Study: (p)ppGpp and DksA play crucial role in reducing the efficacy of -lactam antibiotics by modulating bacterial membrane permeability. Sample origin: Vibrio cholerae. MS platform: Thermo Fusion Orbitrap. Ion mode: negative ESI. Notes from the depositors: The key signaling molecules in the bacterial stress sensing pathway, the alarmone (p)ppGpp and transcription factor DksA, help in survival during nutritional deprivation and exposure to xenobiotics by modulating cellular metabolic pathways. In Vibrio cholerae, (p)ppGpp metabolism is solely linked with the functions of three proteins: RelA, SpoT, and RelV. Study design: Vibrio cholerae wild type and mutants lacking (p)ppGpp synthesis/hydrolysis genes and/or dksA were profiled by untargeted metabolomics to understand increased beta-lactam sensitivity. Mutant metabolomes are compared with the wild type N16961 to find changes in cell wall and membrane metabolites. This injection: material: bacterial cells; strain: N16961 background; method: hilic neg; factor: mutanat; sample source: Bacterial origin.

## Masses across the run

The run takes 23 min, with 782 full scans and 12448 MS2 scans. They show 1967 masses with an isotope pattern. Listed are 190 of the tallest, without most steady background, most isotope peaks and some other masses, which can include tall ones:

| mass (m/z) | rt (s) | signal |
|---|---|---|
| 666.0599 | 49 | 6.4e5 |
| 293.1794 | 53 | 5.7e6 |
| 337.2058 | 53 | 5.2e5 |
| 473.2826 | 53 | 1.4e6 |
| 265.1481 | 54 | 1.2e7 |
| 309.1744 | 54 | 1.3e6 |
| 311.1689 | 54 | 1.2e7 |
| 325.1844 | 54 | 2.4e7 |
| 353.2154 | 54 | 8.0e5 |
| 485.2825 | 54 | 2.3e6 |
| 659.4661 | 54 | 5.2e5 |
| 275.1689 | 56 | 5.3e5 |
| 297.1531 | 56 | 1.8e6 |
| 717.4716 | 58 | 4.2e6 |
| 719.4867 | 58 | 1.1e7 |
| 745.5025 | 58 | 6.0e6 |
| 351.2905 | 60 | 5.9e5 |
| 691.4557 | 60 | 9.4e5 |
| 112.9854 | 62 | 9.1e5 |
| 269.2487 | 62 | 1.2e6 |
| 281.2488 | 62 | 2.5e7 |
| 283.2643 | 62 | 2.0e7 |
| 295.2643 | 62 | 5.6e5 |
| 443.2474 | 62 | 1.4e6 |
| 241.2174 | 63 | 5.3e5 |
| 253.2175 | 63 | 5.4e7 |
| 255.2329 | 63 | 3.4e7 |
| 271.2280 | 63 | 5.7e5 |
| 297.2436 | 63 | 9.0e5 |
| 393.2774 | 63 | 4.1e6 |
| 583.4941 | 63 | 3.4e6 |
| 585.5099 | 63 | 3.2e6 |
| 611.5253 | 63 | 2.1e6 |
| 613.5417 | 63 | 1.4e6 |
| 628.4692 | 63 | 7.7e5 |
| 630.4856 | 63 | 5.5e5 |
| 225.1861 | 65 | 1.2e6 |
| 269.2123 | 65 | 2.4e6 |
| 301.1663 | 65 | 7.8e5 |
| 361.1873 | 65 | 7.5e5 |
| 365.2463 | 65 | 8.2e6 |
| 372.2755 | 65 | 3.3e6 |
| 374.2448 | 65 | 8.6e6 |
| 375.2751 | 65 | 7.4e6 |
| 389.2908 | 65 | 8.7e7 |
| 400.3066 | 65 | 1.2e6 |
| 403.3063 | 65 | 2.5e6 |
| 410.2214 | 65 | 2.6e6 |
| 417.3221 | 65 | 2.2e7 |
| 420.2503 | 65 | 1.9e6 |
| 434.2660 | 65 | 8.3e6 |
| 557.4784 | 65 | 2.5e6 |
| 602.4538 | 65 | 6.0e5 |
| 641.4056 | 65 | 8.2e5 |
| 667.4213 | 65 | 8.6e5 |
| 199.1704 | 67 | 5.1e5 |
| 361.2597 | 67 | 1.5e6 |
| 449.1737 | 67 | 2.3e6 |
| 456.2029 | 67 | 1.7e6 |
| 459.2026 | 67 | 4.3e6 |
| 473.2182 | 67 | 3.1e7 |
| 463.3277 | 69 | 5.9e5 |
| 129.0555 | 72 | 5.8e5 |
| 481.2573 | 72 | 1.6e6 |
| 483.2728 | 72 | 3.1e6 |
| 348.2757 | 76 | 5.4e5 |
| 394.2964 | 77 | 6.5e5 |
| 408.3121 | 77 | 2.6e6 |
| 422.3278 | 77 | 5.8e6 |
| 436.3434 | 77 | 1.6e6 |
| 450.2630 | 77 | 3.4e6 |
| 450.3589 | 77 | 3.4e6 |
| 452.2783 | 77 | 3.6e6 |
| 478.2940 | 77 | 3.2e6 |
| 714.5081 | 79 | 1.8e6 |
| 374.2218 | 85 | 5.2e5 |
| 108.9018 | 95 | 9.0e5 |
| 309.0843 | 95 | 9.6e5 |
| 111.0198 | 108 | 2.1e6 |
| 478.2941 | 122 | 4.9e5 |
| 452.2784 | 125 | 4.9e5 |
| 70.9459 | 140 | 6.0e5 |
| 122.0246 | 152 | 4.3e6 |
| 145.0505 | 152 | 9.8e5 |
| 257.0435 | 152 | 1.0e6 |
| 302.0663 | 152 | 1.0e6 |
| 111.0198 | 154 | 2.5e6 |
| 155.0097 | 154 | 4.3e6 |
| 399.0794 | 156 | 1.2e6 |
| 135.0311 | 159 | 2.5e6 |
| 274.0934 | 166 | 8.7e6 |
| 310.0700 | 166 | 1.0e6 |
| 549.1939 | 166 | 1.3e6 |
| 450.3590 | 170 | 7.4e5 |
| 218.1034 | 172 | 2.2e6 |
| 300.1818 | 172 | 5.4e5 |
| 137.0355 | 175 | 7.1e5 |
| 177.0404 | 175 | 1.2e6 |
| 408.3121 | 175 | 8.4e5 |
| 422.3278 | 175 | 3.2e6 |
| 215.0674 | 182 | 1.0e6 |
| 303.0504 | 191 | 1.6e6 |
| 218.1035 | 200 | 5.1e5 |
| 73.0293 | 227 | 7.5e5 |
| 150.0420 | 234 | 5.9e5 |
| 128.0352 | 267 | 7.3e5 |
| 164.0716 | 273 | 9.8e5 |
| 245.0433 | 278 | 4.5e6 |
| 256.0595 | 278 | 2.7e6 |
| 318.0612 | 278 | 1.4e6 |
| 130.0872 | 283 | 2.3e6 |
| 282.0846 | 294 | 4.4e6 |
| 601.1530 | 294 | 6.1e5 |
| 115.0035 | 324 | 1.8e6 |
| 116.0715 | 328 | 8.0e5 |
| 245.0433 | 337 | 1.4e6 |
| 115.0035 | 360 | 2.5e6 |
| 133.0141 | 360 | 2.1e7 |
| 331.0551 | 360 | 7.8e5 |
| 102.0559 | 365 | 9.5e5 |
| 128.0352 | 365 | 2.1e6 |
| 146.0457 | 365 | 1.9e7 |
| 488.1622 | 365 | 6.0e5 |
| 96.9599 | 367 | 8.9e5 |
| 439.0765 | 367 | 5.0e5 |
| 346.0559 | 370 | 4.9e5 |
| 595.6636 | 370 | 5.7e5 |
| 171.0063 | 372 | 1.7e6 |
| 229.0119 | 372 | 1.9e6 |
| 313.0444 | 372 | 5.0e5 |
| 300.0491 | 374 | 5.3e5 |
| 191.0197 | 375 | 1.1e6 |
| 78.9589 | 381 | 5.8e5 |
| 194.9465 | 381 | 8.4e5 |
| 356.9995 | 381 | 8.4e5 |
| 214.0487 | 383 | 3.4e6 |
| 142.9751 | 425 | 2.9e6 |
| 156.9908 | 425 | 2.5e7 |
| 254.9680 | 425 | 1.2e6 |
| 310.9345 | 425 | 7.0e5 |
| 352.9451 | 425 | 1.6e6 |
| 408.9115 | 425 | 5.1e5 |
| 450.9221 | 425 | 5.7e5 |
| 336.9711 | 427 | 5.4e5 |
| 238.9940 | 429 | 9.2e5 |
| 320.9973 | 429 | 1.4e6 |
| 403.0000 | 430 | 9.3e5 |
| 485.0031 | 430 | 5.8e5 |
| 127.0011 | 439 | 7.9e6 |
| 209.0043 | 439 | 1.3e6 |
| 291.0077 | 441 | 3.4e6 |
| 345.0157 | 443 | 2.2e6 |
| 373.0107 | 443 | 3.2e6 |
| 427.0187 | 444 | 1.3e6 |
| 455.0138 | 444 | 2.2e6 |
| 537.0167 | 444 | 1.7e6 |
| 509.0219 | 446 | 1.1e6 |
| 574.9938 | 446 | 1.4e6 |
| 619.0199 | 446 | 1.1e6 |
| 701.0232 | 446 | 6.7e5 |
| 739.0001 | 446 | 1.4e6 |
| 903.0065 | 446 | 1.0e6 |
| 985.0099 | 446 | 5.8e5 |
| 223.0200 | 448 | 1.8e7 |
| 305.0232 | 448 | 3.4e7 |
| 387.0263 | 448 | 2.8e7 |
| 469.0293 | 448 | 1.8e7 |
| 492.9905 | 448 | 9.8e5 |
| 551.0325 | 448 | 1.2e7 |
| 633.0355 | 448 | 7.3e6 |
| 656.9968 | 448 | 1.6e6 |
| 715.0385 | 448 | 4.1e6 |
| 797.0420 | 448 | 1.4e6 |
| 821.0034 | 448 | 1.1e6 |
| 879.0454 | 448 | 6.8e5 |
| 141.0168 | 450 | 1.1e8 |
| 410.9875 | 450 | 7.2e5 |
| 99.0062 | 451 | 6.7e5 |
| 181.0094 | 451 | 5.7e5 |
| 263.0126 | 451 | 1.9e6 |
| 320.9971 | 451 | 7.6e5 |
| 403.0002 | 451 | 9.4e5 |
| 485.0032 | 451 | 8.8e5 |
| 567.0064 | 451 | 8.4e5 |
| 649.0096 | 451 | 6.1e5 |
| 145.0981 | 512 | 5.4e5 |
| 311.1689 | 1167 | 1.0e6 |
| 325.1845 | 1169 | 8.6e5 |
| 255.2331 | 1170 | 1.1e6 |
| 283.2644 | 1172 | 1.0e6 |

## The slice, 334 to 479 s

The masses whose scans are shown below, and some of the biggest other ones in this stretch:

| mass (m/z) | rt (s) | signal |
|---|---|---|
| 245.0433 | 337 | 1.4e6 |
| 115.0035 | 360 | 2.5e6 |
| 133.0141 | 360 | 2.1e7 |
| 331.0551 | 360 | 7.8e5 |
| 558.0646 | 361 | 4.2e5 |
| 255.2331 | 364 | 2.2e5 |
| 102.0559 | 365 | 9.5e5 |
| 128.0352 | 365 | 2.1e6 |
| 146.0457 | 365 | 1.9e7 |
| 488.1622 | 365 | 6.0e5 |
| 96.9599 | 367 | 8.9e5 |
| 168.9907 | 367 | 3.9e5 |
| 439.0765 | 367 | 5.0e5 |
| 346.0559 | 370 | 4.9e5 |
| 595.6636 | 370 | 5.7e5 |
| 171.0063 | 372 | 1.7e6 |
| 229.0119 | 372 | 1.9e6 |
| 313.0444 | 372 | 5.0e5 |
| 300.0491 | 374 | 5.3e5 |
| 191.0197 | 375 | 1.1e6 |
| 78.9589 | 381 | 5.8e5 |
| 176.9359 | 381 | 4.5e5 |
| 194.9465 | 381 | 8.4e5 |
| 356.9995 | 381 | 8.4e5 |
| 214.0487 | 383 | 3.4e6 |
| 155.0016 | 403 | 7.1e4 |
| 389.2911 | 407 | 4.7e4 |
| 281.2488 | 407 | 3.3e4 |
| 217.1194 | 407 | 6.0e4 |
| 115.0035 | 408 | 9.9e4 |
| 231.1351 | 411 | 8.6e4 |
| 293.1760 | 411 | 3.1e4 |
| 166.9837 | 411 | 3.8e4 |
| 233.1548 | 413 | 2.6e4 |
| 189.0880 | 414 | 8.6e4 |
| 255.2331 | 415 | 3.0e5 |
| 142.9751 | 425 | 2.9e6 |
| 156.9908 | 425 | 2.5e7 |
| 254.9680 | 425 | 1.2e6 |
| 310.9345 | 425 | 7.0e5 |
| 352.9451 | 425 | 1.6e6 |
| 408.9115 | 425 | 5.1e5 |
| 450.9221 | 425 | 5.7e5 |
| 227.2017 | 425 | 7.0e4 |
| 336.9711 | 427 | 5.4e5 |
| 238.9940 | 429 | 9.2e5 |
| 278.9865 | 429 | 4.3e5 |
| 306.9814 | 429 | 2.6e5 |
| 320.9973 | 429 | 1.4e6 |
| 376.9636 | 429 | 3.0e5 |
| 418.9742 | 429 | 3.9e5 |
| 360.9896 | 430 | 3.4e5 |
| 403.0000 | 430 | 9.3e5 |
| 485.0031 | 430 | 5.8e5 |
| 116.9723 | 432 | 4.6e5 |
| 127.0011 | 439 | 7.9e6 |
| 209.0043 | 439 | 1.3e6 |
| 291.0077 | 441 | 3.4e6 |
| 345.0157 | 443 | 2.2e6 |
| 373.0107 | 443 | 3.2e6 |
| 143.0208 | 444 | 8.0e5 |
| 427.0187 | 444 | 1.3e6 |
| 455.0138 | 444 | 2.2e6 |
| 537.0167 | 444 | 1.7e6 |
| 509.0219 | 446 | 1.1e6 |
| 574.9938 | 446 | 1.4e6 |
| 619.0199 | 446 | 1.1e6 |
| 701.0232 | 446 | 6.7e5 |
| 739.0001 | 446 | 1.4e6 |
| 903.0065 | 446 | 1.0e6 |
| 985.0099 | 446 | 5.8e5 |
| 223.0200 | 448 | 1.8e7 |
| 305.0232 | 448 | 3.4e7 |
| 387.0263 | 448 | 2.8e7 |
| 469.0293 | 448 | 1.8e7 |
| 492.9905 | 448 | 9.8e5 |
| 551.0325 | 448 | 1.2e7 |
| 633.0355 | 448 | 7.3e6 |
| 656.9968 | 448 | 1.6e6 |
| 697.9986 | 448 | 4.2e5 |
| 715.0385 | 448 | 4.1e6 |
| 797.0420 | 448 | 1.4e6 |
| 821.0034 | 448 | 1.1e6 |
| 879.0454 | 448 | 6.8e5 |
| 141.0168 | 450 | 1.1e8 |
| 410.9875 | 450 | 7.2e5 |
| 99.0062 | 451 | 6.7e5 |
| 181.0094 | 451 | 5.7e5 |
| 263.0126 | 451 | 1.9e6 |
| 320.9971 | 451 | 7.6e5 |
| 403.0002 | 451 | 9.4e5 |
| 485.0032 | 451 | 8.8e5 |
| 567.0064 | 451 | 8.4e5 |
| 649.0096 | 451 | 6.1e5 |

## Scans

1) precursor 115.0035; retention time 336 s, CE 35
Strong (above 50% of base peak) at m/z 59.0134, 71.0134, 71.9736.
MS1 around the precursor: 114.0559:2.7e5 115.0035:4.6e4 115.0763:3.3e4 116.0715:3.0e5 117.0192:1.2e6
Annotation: Ion C4H3O4-, likely [M-H]- of C4H4O4; structure open. The spectrum may be mixed.
Assigned peaks: 59.0134 C2H3O2- (C2O2 lost); 71.0134 C3H3O2- (CO2 lost)
Structure candidates for C4H4O4 [M-H]-, most likely first: Fumaric acid, O=C(O)C=CC(=O)O, p=26%; other, p=74%

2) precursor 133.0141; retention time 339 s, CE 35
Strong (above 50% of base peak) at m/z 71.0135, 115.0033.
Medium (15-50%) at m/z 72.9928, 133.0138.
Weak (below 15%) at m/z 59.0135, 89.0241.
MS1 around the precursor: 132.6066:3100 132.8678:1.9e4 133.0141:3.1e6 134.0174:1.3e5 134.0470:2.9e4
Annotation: Ion formula C4H5O5-; adduct and structure open. Class: Hydroxy acids and derivatives.
Assigned peaks: 59.0135 C2H3O2- (C2H2O3 lost); 71.0135 C3H3O2- (CH2O3 lost); 72.9928 C2HO3- (C2H4O2 lost); 89.0241 C3H5O3- (CO2 lost); 115.0033 C4H3O4- (H2O lost); 133.0138 C4H5O5- (precursor)

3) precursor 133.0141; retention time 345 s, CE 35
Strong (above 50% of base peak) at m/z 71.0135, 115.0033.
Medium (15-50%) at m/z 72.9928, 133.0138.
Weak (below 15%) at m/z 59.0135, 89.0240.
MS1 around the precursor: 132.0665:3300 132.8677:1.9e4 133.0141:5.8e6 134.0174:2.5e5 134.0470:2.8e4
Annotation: Ion formula C4H5O5-; adduct and structure open. Class: Hydroxy acids and derivatives.
Assigned peaks: 71.0135 C3H3O2- (CH2O3 lost); 72.9928 C2HO3- (C2H4O2 lost); 89.0240 C3H5O3- (CO2 lost); 115.0033 C4H3O4- (H2O lost); 133.0138 C4H5O5- (precursor)

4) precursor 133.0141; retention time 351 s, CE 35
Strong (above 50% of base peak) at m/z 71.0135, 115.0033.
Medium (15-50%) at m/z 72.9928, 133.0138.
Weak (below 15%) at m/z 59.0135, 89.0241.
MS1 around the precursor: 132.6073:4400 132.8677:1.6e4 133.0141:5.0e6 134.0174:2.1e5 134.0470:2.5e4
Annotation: Ion formula C4H5O5-; adduct and structure open. Class: Hydroxy acids and derivatives.
Assigned peaks: 71.0135 C3H3O2- (CH2O3 lost); 72.9928 C2HO3- (C2H4O2 lost); 89.0241 C3H5O3- (CO2 lost); 115.0033 C4H3O4- (H2O lost); 133.0138 C4H5O5- (precursor)

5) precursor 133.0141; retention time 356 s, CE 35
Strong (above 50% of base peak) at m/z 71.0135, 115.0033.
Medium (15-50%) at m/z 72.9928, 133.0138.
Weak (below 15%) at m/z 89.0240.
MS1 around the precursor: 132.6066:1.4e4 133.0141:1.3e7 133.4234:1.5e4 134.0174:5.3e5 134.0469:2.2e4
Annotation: Ion formula C4H5O5-; adduct and structure open. Class: Hydroxy acids and derivatives.
Assigned peaks: 71.0135 C3H3O2- (CH2O3 lost); 72.9928 C2HO3- (C2H4O2 lost); 89.0240 C3H5O3- (CO2 lost); 115.0033 C4H3O4- (H2O lost); 133.0138 C4H5O5- (precursor)

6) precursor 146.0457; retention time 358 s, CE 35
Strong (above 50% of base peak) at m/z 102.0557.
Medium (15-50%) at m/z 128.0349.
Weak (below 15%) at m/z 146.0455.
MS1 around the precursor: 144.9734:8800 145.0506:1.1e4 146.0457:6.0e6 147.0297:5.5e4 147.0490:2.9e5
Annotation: Ion formula C5H8NO4-; adduct and structure open. Class: Carboxylic acids and derivatives.
Assigned peaks: 102.0557 C4H8NO2- (CO2 lost); 128.0349 C5H6NO3- (H2O lost); 146.0455 C5H8NO4- (precursor)

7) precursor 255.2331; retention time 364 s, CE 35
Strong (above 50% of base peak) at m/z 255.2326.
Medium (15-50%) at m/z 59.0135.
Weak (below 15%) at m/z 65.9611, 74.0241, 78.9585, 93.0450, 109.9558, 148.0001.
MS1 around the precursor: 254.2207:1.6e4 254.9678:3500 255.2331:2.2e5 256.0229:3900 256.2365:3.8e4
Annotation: Ion formula C16H31O2-; adduct and structure open.
Assigned peaks: 59.0135 C2H3O2-; 255.2326 C16H31O2- (precursor)
Structure candidates for C16H32O2 [M-H]-, most likely first: tetradecan-2-yl acetate, CCCCCCCCCCCCC(C)OC(C)=O, p=8%; Tetradecyl acetate, CCCCCCCCCCCCCCOC(C)=O, p=5%; tetradecan-6-yl acetate, CCCCCCCCC(CCCCC)OC(C)=O, p=5%; tetradecan-7-yl acetate, CCCCCCCC(CCCCCC)OC(C)=O, p=5%; other, p=77%

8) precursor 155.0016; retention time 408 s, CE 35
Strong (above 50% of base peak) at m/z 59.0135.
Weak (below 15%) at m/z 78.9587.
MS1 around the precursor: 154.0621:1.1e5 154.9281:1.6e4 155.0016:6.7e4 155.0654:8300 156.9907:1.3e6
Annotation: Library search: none. Tentative formulas, best first: C3H7O5S- 0.47.

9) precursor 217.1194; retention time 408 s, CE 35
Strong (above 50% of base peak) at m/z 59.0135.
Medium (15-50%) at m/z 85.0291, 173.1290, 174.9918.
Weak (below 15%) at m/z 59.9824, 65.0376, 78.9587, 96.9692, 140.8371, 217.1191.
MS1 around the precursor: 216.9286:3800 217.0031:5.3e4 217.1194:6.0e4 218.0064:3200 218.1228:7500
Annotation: Ion C9H17N2O4-, likely [M-H]- of C9H18N2O4; structure open. This spectrum alone may not be enough to confirm it.
Assigned peaks: 59.0135 C2H3O2-; 85.0291 C4H5O2-; 173.1290 C8H17N2O2- (CO2 lost); 217.1191 C9H17N2O4- (precursor)
Structure candidates for C9H18N2O4 [M-H]-, most likely first: Serylleucine, CC(C)CC(NC(=O)C(N)CO)C(=O)O, p=17%; Ser-Ile, CCC(C)C(NC(=O)C(N)CO)C(=O)O, p=4%; other, p=79%

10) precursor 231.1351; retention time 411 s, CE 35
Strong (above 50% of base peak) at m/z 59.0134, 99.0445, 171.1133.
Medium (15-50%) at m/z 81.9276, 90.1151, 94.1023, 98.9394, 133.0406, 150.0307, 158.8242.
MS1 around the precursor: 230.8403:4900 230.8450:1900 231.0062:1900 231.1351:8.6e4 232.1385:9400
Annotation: Ion formula C10H19N2O4-; adduct and structure open.
Assigned peaks: 59.0134 C2H3O2-; 99.0445 C5H7O2-; 133.0406 C7H5N2O-; 171.1133 C8H15N2O2- (C2H4O2 lost)

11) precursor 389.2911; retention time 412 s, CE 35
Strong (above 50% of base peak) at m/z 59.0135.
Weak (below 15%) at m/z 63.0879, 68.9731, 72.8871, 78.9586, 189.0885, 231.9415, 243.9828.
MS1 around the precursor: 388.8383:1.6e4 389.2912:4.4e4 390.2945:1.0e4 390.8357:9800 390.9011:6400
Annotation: Ion formula probably C21H41O6-.
Assigned peaks: 59.0135 C2H3O2-

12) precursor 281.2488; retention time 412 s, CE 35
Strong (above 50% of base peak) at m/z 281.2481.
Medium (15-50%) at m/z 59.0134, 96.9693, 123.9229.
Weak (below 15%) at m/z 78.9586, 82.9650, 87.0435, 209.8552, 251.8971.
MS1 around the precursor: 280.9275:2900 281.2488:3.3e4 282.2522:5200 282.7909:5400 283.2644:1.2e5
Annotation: Ion formula probably C18H33O2-.

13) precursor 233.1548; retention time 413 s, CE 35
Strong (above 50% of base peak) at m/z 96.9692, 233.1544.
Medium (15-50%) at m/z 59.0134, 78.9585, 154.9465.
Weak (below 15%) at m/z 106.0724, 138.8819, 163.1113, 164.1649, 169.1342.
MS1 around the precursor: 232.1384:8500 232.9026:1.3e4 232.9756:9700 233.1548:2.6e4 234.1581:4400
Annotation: Ion formula probably C15H21O2-. Much of the strong signal is not assigned to this ion.

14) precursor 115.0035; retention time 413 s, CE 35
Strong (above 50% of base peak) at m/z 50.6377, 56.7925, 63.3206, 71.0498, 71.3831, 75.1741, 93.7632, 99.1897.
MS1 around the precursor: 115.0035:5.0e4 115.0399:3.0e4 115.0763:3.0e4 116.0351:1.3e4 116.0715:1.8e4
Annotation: Ion formula C4H3O4-; adduct and structure open. A better scan would help confirm this. Much of the strong signal is not assigned to this ion. The spectrum may be mixed.

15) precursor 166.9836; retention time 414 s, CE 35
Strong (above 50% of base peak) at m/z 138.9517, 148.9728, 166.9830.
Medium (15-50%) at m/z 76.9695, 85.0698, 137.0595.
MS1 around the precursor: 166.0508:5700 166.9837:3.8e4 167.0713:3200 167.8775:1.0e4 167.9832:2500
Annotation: Reads as inorganic or metal-containing ion.

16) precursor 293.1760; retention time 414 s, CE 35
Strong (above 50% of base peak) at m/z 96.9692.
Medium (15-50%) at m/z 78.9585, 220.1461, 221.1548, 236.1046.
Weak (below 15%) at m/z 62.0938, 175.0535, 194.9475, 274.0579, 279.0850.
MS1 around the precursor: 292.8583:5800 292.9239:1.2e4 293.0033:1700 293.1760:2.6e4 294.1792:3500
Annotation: Ion formula C17H25O4-; adduct and structure open. Much of the strong signal is not assigned to this ion.

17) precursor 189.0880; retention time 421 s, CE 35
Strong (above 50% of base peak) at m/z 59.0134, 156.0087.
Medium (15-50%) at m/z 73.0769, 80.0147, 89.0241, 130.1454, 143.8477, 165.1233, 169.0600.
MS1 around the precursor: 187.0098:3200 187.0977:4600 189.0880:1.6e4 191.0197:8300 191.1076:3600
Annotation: Ion formula C7H13N2O4-; adduct and structure open.
Assigned peaks: 59.0134 C2H3O2-; 73.0769 C3H9N2-; 80.0147 C4H2NO-; 89.0241 C3H5O3-

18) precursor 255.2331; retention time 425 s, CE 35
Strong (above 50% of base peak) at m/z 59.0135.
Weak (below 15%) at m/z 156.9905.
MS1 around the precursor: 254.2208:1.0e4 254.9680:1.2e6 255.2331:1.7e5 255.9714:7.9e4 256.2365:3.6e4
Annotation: Ion C16H31O2-, likely [M-H]- of C16H32O2; structure open. Class: Fatty Acyls.
Assigned peaks: 59.0135 C2H3O2-

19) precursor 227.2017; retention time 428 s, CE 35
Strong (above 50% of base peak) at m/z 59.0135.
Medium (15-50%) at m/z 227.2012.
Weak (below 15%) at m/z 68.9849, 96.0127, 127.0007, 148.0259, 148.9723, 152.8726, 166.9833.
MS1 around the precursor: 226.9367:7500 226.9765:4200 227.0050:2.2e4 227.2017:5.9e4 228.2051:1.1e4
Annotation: Ion C14H27O2-, likely [M-H]- of C14H28O2; structure open. Class: Fatty Acyls.
Assigned peaks: 59.0135 C2H3O2-; 227.2012 C14H27O2- (precursor)
Structure candidates for C14H28O2 [M-H]-, most likely first: Dodecyl acetate, CCCCCCCCCCCCOC(C)=O, p=11%; Myristic acid, CCCCCCCCCCCCCC(=O)O, p=10%; other, p=79%

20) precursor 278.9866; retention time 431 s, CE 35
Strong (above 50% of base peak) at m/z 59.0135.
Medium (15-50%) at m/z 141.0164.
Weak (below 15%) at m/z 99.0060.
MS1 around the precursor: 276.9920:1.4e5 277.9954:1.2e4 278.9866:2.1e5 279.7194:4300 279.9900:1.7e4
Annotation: Probably not a sample metabolite as such: salt cluster ion, C4H10O9PNa2-.

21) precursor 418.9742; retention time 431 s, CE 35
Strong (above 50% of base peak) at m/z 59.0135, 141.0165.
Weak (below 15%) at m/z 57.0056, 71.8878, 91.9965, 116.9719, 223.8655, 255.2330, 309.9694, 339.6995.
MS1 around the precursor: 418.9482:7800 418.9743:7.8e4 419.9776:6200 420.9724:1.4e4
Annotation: Probably not a sample metabolite as such: salt cluster ion, C10H15O10Na2K2-. A better scan would help confirm this.

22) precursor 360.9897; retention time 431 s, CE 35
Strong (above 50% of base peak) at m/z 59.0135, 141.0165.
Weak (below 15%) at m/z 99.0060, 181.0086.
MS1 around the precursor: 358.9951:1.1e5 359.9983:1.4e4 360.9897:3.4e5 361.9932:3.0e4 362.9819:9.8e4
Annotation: Probably not a sample metabolite as such: salt cluster ion, C8H13O9Na3K-.

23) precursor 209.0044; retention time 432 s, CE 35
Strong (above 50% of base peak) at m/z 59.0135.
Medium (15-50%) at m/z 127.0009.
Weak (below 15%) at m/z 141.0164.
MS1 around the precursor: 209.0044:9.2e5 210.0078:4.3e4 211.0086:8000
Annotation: Probably not a sample metabolite as such: salt cluster ion, C5H7O6Na2-.

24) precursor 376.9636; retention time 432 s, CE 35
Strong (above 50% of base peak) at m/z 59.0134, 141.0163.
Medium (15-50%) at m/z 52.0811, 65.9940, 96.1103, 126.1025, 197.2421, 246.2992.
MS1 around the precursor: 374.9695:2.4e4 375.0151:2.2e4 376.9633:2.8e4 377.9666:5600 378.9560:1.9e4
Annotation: Probably not a sample metabolite as such: salt cluster ion, C6H13O11PNa2K-. A better scan would help confirm this.

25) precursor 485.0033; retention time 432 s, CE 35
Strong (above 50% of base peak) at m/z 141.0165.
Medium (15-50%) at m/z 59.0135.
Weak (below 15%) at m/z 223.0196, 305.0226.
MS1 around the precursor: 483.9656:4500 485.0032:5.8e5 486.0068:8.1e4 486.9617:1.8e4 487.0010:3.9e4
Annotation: Probably not a sample metabolite as such: salt cluster ion, C12H18O12Na4K-.

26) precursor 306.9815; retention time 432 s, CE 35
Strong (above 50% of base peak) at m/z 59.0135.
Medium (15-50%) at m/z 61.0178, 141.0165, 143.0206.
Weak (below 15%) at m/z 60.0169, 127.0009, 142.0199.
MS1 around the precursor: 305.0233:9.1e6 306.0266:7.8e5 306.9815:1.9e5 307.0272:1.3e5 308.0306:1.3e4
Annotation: Probably not a sample metabolite as such: salt cluster ion, C5H10O10PNa2-.

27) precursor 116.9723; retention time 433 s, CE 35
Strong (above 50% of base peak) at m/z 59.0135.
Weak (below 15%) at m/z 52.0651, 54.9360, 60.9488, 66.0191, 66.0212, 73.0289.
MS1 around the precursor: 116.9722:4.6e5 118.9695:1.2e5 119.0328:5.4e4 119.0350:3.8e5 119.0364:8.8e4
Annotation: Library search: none. Formula: undetermined.

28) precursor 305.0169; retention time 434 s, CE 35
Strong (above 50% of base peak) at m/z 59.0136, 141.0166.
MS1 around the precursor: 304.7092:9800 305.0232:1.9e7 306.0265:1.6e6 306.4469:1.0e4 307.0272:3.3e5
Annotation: Probably not a sample metabolite as such: salt cluster ion, C8H12O8Na3-.

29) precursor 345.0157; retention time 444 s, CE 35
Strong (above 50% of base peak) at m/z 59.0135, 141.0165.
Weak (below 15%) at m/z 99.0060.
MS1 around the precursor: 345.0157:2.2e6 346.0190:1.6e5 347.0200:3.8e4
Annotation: Probably not a sample metabolite as such: salt cluster ion, C8H13O9Na4-.

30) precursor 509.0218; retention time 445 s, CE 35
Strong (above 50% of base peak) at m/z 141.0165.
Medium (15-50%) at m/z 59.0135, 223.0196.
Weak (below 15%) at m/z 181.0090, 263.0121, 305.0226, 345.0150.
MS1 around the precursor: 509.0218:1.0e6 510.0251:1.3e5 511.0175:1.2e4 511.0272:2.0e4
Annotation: Probably not a sample metabolite as such: salt cluster ion, C12H19O13Na6-.

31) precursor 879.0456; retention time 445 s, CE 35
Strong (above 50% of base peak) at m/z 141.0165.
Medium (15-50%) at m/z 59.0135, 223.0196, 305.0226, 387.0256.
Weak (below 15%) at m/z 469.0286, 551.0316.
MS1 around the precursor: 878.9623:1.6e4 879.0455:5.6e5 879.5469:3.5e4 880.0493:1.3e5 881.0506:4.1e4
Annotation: Probably not a sample metabolite as such: salt cluster ion, C22H33O22Na10-.

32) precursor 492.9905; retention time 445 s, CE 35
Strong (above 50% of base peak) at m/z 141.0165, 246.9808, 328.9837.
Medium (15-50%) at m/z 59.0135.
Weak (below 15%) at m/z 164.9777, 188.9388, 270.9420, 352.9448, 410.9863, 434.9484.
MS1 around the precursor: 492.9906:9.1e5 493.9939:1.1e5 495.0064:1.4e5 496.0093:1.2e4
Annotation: Reads as inorganic or metal-containing ion.

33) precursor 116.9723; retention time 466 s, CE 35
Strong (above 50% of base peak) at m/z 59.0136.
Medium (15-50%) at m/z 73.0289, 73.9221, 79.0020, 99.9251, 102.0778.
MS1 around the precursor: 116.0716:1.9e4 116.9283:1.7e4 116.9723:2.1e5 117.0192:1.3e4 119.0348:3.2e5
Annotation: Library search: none. Formula: undetermined.

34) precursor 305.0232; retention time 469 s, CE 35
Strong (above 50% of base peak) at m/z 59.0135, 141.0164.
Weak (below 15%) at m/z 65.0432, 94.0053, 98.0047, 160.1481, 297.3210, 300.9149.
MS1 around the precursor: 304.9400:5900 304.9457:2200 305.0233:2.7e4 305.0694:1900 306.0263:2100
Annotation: Probably not a sample metabolite as such: salt cluster ion, C8H12O8Na3-. A better scan would help confirm this.

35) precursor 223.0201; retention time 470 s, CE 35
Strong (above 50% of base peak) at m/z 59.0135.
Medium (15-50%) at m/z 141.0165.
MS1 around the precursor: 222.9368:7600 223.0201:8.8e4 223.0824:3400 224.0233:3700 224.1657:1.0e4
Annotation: Probably not a sample metabolite as such: salt cluster ion, C6H9O6Na2-. A better scan would help confirm this.

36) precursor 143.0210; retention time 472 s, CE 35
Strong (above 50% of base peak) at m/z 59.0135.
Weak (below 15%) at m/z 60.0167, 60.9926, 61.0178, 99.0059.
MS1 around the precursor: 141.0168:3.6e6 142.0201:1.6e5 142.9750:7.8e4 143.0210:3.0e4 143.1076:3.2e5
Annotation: Ion formula probably C3H3N4O3-. The spectrum may be mixed.

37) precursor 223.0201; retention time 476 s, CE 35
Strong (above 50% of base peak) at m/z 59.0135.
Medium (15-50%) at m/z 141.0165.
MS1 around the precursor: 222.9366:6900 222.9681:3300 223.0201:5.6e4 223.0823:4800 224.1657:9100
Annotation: Probably not a sample metabolite as such: salt cluster ion, C6H9O6Na2-.

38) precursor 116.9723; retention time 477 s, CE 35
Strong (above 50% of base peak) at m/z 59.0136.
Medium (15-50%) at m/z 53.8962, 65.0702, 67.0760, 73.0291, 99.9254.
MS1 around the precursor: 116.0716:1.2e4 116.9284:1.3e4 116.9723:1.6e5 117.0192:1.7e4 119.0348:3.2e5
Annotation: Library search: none. Formula: undetermined.

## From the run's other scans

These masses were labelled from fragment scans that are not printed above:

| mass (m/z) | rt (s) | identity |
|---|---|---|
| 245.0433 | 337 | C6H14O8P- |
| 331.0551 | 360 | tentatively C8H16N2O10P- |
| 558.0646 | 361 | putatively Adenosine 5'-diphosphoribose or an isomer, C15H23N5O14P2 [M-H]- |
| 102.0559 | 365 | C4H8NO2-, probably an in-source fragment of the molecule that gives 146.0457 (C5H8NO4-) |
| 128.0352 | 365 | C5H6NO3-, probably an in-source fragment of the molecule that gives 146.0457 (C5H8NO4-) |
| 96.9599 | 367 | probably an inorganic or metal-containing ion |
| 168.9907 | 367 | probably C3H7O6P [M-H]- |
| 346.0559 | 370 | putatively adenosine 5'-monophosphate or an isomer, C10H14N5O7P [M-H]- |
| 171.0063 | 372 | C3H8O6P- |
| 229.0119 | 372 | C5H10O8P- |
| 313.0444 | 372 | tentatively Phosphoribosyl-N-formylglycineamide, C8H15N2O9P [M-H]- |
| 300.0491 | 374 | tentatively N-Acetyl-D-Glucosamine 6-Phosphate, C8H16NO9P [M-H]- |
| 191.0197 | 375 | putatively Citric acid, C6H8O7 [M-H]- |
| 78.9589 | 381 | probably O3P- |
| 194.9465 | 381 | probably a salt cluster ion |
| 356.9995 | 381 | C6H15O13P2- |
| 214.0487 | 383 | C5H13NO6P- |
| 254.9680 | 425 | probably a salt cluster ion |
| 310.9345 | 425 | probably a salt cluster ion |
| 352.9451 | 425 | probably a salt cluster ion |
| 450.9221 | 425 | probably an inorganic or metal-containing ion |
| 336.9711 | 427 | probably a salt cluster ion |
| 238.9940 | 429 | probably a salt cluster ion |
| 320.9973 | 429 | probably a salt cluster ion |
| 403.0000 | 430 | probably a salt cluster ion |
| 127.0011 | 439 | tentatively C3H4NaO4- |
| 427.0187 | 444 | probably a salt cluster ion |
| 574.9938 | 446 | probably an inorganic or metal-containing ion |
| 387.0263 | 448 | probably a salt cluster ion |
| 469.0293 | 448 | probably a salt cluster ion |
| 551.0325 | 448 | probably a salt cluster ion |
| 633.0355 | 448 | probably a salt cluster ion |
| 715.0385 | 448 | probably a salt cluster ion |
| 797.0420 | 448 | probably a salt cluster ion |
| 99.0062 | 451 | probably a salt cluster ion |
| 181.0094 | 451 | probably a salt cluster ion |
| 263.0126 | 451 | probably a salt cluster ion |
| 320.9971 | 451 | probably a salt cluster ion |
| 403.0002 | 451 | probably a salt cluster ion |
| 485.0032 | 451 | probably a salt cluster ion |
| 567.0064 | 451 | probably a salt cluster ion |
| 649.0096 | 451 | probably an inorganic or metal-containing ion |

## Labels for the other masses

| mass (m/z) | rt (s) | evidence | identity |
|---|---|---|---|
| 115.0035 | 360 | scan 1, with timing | C4H3O4-, probably an in-source fragment of the molecule that gives 133.0141 (C4H5O5-) |
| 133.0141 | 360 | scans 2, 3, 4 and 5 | C4H5O5- |
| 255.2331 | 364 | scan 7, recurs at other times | C16H31O2- (perhaps background, or a peak's tail) |
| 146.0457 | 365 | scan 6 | C5H8NO4- |
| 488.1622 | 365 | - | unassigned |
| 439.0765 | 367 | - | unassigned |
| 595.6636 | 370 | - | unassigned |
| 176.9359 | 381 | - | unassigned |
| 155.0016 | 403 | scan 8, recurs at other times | unassigned (perhaps background, or a peak's tail) |
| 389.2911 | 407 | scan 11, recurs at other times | tentatively C21H41O6- (perhaps background, or a peak's tail) |
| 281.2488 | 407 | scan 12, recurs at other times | tentatively C18H33O2- (perhaps background, or a peak's tail) |
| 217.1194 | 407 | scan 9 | probably C9H18N2O4 [M-H]- |
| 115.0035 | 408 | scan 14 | probably C4H3O4- (the spectrum may be mixed) |
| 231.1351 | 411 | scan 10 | C10H19N2O4- |
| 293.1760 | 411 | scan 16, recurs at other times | probably C17H25O4- (the spectrum may be mixed) (perhaps background, or a peak's tail) |
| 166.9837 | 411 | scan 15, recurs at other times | probably an inorganic or metal-containing ion (perhaps background, or a peak's tail) |
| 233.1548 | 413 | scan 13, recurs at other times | tentatively C15H21O2- (the spectrum may be mixed) (perhaps background, or a peak's tail) |
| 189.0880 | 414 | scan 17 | C7H13N2O4- |
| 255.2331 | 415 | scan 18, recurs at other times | probably C16H32O2 [M-H]- (perhaps background, or a peak's tail) |
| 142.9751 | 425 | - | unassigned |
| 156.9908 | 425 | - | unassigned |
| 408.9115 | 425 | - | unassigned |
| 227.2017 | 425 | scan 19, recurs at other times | probably C14H28O2 [M-H]- (perhaps background, or a peak's tail) |
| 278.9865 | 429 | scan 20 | probably a salt cluster ion |
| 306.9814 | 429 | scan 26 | probably a salt cluster ion |
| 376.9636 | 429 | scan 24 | probably a salt cluster ion |
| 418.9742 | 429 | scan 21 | probably a salt cluster ion |
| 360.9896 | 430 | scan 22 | probably a salt cluster ion |
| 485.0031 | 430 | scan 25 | probably a salt cluster ion |
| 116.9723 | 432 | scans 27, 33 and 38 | unassigned |
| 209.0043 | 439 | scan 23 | probably a salt cluster ion |
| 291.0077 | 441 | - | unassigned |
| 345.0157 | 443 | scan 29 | probably a salt cluster ion |
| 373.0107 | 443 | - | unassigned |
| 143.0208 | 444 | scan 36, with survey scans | probably an isotope peak of 141.0168, and not the ion that its scan alone suggests |
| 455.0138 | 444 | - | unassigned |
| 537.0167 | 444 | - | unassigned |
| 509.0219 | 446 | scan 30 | probably a salt cluster ion |
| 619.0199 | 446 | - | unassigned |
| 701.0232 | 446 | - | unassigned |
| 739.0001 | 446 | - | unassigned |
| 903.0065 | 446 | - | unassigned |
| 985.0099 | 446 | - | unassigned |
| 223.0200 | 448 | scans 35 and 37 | probably a salt cluster ion |
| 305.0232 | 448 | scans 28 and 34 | probably a salt cluster ion |
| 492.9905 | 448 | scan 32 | probably an inorganic or metal-containing ion |
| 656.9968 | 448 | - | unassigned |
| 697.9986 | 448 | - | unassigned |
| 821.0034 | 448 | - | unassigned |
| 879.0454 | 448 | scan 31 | probably a salt cluster ion |
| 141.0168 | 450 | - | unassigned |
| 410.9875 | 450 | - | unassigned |